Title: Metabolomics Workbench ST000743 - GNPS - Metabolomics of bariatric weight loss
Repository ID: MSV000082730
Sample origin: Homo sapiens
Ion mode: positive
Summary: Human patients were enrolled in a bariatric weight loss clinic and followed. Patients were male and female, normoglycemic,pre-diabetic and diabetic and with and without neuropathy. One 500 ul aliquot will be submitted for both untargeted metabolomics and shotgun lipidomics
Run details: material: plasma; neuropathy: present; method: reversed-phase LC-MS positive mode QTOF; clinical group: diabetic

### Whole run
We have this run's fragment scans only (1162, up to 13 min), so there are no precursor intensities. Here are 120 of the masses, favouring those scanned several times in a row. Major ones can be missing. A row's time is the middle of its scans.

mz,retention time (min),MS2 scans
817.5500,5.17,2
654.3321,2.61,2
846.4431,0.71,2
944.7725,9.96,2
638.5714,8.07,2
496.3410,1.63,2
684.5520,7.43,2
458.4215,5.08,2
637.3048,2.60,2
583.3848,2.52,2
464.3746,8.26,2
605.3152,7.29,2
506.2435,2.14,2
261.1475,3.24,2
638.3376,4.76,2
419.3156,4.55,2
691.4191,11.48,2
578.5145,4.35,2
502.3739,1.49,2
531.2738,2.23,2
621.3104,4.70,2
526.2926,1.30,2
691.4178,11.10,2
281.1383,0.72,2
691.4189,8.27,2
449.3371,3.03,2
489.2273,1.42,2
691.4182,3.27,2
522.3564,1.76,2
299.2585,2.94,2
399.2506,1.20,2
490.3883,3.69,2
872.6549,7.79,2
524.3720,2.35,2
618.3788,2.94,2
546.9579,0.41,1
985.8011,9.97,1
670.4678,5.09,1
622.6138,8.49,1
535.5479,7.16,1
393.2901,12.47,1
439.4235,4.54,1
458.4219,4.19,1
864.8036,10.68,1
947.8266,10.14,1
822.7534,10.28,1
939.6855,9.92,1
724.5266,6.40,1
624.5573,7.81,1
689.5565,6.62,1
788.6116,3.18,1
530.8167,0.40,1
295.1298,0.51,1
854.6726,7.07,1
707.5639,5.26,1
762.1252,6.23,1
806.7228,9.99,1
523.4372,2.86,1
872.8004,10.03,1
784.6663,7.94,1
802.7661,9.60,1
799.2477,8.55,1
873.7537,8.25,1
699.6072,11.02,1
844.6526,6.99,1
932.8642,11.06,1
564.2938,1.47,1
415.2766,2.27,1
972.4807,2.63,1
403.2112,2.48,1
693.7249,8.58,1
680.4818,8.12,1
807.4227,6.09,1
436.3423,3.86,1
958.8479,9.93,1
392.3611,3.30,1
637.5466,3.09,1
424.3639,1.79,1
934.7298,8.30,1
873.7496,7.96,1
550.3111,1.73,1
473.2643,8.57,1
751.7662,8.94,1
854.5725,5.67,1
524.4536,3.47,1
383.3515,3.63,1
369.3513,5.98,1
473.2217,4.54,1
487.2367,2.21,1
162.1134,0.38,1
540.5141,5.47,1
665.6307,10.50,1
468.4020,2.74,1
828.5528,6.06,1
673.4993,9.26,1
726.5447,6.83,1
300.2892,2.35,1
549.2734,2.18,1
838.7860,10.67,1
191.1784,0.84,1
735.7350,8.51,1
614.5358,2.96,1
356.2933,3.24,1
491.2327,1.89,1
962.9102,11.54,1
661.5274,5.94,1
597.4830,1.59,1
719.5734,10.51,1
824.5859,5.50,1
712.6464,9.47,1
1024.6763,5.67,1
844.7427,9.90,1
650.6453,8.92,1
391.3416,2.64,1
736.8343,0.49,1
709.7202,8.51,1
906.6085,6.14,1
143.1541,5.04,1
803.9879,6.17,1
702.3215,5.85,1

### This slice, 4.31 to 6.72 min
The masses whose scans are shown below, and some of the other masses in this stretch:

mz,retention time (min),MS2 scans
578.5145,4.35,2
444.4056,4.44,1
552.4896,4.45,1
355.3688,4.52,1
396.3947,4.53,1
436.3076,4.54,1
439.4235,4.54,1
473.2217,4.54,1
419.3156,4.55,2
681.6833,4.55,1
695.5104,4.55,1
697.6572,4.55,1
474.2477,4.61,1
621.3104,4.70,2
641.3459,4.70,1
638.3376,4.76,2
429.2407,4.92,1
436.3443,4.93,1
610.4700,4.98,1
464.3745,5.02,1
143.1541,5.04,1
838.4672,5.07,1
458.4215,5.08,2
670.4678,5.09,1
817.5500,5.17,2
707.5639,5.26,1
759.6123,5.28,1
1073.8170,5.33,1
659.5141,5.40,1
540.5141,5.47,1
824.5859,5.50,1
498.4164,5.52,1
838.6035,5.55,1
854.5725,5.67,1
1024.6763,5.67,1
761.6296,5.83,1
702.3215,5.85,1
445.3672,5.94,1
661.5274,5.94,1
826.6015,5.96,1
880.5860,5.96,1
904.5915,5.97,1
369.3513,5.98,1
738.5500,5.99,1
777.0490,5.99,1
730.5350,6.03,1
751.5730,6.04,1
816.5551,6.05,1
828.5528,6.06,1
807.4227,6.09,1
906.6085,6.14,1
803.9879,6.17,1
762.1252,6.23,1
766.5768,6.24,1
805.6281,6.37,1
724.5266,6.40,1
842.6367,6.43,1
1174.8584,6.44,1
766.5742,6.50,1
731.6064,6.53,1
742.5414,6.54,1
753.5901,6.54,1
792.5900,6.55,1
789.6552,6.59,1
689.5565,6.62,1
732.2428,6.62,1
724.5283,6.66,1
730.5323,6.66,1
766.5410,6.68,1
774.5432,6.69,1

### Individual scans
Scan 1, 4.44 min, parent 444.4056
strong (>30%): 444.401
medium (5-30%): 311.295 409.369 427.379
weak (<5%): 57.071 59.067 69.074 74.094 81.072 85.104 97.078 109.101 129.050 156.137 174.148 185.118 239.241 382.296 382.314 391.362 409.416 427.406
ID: Formula candidates: C26H54NO4+ 0.95. Assuming C26H54NO4+: peaks explained: 427.379 C26H51O4+, 409.369 C26H49O3+, 311.295 C20H39O2+, 185.118 C10H17O3+, 174.148 C9H20NO2+, 156.137 C9H18NO+, 109.101 C8H13+. Losses from the precursor: NH3 to 427.379, H2O + NH3 to 409.369.

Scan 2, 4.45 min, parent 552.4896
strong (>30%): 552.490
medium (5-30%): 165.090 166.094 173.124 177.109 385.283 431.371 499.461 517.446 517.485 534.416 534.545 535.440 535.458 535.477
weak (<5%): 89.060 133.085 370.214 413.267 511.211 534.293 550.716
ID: By mass alone: 89.060 C4H9O2+.

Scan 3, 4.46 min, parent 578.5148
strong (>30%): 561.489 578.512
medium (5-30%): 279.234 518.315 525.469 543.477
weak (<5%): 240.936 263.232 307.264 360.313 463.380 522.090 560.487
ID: C36H68NO4+; most likely C36H64O4 as [M+NH4]+. No structure assigned. (p = 0.85). Class: Fatty Acyls.
Peak formulas, by exact mass: 578.512 C36H68NO4+ precursor; 561.489 C36H65O4+; 543.477 C36H63O3+; 525.469 C36H61O2+

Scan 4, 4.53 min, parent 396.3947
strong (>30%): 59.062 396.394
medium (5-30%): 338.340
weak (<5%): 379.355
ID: Best ion formula, uncertain: C24H50N3O+. This ion alone may not settle the call.

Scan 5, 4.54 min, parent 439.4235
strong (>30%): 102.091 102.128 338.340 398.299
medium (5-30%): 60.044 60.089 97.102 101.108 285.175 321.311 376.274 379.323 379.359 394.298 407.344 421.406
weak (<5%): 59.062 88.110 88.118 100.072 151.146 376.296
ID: Formula candidates: C27H55N2O2+ 0.13. By mass alone: 102.128 C6H16N+, 101.108 C5H13N2+, 97.102 C7H13+, 60.044 C2H6NO+.

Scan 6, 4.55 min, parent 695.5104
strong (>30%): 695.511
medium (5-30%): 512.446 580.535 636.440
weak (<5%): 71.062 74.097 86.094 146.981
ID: Composition C37H73N2NaO6P+; not identified further. (p = 0.98). Class: Sphingolipids.
Peak formulas, by exact mass: 695.511 C37H73N2NaO6P+ precursor; 636.440 C34H64NNaO6P+

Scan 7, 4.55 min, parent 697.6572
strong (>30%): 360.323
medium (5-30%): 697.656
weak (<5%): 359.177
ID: Best ion formula, uncertain: C44H86N2NaO2+. A better scan would help confirm this. (p = 0.85).
Peak formulas, by exact mass: 697.656 C44H86N2NaO2+ precursor; 360.323 C22H43NNaO+

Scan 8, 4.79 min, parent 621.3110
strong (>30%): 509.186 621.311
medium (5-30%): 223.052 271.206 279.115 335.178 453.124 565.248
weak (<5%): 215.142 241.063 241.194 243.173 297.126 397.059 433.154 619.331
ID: C33H51O7P2+; most likely C33H50O7P2 as [M+H]+. No structure assigned. (p = 0.94).
Peak formulas, by exact mass: 621.311 C33H51O7P2+ precursor; 565.248 C29H43O7P2+; 509.186 C25H35O7P2+; 453.124 C21H27O7P2+; 433.154 C19H31O7P2+; 397.059 C17H19O7P2+; 279.115 C15H20O3P+; 271.206 C19H27O+; 223.052 C11H12O3P+; 215.142 C15H19O+

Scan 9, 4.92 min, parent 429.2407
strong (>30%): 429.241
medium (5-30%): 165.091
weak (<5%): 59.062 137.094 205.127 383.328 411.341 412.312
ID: C24H38KO4+; most likely C24H38O4 as [M+K]+. No structure assigned. This ion alone may not settle the call. (p = 0.72).
Peak formulas, by exact mass: 429.241 C24H38KO4+ precursor; 165.091 C10H13O2+

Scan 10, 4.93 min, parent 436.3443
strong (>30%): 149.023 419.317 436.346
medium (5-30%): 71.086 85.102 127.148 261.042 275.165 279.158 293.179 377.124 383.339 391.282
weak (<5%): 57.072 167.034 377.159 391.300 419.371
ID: Losses from the precursor: NH3 to 419.317. By mass alone: 127.148 C9H19+, 85.102 C6H13+, 71.086 C5H11+.

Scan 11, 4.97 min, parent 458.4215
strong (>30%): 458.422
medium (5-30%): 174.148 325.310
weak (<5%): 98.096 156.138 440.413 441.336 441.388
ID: C27H56NO4+; most likely C27H55NO4 as [M+H]+. No structure assigned. (p = 0.94).
Peak formulas, by exact mass: 458.422 C27H56NO4+ precursor; 325.310 C21H41O2+; 174.148 C9H20NO2+; 156.138 C9H18NO+; 98.096 C6H12N+
Ranked candidates for C27H55NO4 [M+H]+: CCCCCCCCCCCCCCCCCC(=O)OC(C)CN(CC(C)O)CC(C)O (in silico) 10%; other 90%

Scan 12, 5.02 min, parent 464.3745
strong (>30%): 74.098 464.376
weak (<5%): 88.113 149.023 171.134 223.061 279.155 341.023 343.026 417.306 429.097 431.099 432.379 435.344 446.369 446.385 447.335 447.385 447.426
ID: Best ion formula, uncertain: C28H50NO4+. A better scan would help confirm this.

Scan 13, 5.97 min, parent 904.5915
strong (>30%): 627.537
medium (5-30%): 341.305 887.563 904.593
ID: C47H87NO13P+; most likely C47H83O13P as [M+NH4]+. No structure assigned. (p = 0.99). Class: Glycerophospholipids.
Peak formulas, by exact mass: 904.593 C47H87NO13P+ precursor; 887.563 C47H84O13P+; 627.537 C41H71O4+; 341.305 C21H41O3+

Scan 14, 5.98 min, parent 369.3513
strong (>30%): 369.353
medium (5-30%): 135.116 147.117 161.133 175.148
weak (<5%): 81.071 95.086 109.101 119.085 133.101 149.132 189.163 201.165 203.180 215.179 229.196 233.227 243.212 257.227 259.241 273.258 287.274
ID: Composition C27H45+; not identified further. (p = 1.00). Class: Steroids and steroid derivatives.
Peak formulas, by exact mass: 369.353 C27H45+ precursor; 287.274 C21H35+; 273.258 C20H33+; 259.241 C19H31+; 257.227 C19H29+; 243.212 C18H27+; 233.227 C17H29+; 229.196 C17H25+; 215.179 C16H23+; 203.180 C15H23+; 201.165 C15H21+; 189.163 C14H21+; 175.148 C13H19+; 161.133 C12H17+; 149.132 C11H17+; 147.117 C11H15+; 135.116 C10H15+; 133.101 C10H13+; 119.085 C9H11+; 109.101 C8H13+; 95.086 C7H11+

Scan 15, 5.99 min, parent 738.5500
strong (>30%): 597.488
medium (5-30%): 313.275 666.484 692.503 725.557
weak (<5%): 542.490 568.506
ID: [M+Na]+ of HexCer 34:1;O3, C40H77NO9. This ion alone may not settle the call. (p = 0.92).
Peak formulas, by exact mass: 692.503 C38H71NNaO8+; 313.275 C19H37O3+

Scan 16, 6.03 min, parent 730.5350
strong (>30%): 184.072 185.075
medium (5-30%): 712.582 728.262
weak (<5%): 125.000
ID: Level 3: PC 32:2 | C40H76NO8P | [M+H]+. Only the total of carbons and double bonds is known.
Peak formulas, by exact mass: 184.072 C5H15NO4P+

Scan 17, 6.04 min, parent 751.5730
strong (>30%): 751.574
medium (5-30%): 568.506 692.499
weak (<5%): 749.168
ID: [M+Na]+ of SM 36:2;O2, C41H81N2O6P. (p = 0.96).
Peak formulas, by exact mass: 751.574 C41H81N2NaO6P+ precursor; 692.499 C38H72NNaO6P+

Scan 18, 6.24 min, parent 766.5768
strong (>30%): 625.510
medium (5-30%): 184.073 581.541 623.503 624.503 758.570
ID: Composition C44H81NO7P+; not identified further. (p = 0.99).
Peak formulas, by exact mass: 184.073 C5H15NO4P+

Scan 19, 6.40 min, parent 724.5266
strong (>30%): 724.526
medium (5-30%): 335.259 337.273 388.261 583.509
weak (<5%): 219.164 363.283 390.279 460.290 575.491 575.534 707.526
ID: C41H75NO7P+; most likely C41H74NO7P as [M+H]+. No structure assigned. (p = 0.99). Class: Glycerophospholipids.
Peak formulas, by exact mass: 724.526 C41H75NO7P+ precursor; 583.509 C39H67O3+; 388.261 C20H39NO4P+; 337.273 C21H37O3+; 335.259 C21H35O3+

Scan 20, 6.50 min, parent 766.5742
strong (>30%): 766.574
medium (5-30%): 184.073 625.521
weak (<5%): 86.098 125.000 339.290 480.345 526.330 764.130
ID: Level 3: PC O-36:5 | C44H80NO7P | [M+H]+.
Peak formulas, by exact mass: 766.574 C44H81NO7P+ precursor; 526.330 C28H49NO6P+; 480.345 C24H51NO6P+; 339.290 C21H39O3+; 184.073 C5H15NO4P+; 125.000 C2H6O4P+

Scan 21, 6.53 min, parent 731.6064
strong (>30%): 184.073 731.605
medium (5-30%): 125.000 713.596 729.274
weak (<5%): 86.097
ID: Lipid: SM 36:1;O2 (C41H83N2O6P, [M+H]+).
Peak formulas, by exact mass: 731.605 C41H84N2O6P+ precursor; 713.596 C41H82N2O5P+; 184.073 C5H15NO4P+; 125.000 C2H6O4P+

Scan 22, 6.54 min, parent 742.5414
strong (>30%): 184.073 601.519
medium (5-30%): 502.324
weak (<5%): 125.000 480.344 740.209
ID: Composition C41H77NO8P+; not identified further. (p = 0.98). Class: Glycerophospholipids.
Peak formulas, by exact mass: 601.519 C39H69O4+; 184.073 C5H15NO4P+

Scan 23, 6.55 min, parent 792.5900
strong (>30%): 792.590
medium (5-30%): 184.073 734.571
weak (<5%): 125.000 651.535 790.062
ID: [M+H]+ of PC O-38:6, C46H82NO7P (rule-based lipid annotation).
Peak formulas, by exact mass: 792.590 C46H83NO7P+ precursor; 184.073 C5H15NO4P+

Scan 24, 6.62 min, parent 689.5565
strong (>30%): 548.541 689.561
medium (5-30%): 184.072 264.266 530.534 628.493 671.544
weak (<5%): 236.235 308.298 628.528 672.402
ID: Composition C38H78N2O6P+; not identified further. (p = 0.98). Class: Organic phosphoric acids and derivatives.
Peak formulas, by exact mass: 689.561 C38H78N2O6P+ precursor; 671.544 C38H76N2O5P+; 548.541 C36H70NO2+; 184.072 C5H15NO4P+

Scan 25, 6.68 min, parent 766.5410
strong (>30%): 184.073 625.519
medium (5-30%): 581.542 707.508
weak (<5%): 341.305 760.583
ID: Composition C43H77NO8P+; not identified further. (p = 1.00). Class: Glycerophospholipids.
Peak formulas, by exact mass: 625.519 C41H69O4+; 184.073 C5H15NO4P+

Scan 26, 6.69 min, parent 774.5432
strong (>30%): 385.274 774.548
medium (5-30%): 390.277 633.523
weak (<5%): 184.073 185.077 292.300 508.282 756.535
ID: Composition C45H77NO7P+; not identified further. (p = 1.00). Class: Glycerophospholipids.
Peak formulas, by exact mass: 774.548 C45H77NO7P+ precursor; 633.523 C43H69O3+; 508.282 C27H43NO6P+; 385.274 C25H37O3+; 184.073 C5H15NO4P+

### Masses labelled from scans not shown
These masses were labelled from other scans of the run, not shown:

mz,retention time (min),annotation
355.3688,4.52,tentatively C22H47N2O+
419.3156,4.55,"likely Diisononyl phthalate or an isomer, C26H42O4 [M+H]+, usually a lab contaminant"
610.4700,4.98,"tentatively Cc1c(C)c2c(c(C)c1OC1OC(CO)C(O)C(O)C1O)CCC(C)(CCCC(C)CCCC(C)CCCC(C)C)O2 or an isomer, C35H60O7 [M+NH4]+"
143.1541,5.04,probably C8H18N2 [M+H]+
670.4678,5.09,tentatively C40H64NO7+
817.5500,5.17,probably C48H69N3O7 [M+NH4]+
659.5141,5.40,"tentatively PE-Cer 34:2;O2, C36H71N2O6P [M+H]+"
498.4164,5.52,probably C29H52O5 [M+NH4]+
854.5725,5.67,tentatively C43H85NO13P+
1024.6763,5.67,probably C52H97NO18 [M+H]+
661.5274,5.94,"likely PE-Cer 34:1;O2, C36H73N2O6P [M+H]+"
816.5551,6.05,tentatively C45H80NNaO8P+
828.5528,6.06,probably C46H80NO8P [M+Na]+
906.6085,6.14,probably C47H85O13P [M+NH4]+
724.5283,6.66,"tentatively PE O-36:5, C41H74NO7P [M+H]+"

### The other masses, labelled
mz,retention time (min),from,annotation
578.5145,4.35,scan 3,probably C36H64O4 [M+NH4]+
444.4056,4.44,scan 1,not assigned
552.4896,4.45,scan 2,not assigned
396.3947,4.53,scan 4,tentatively C24H50N3O+
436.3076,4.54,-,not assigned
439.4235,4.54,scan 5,not assigned
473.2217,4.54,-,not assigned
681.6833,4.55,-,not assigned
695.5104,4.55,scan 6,C37H73N2NaO6P+
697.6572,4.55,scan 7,tentatively C44H86N2NaO2+
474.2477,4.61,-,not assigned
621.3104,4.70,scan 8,probably C33H50O7P2 [M+H]+
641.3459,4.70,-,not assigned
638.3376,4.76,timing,probably [M+NH4]+ of the molecule that gives 621.3104 (C33H50O7P2)
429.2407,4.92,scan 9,probably C24H38O4 [M+K]+
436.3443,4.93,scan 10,not assigned
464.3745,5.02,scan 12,tentatively C28H50NO4+
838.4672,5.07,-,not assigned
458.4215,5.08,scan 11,probably C27H55NO4 [M+H]+
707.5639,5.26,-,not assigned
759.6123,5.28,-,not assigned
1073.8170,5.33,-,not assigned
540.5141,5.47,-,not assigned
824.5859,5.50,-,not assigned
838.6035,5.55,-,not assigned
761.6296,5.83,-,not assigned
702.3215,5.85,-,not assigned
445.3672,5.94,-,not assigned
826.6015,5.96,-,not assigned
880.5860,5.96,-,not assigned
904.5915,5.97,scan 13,probably C47H83O13P [M+NH4]+
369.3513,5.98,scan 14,C27H45+
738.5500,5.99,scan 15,"likely HexCer 34:1;O3, C40H77NO9 [M+Na]+"
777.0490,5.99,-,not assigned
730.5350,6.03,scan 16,"PC 32:2, C40H76NO8P [M+H]+"
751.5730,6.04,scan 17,"SM 36:2;O2, C41H81N2O6P [M+Na]+"
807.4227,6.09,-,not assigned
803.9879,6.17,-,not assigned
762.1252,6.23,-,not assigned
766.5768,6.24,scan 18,C44H81NO7P+
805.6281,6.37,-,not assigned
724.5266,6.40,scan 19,probably C41H74NO7P [M+H]+
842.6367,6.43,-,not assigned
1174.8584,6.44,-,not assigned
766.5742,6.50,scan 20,"PC O-36:5, C44H80NO7P [M+H]+"
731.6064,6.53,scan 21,"SM 36:1;O2, C41H83N2O6P [M+H]+"
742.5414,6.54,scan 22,C41H77NO8P+
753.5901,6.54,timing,probably [M+Na]+ of the molecule that gives 731.6064 (SM 36:1;O2)
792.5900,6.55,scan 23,"PC O-38:6, C46H82NO7P [M+H]+"
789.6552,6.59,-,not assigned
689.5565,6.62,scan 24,C38H78N2O6P+
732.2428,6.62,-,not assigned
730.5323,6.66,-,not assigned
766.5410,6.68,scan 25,C43H77NO8P+
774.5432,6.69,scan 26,C45H77NO7P+

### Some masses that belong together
- At 4.70 min, 2 masses probably come from one molecule, C33H50O7P2: 621.3104 [M+H]+ and 638.3376 [M+NH4]+.
- At 6.53 min, 2 masses probably come from one molecule, SM 36:1;O2 (C41H83N2O6P): 731.6064 [M+H]+ and 753.5901 [M+Na]+.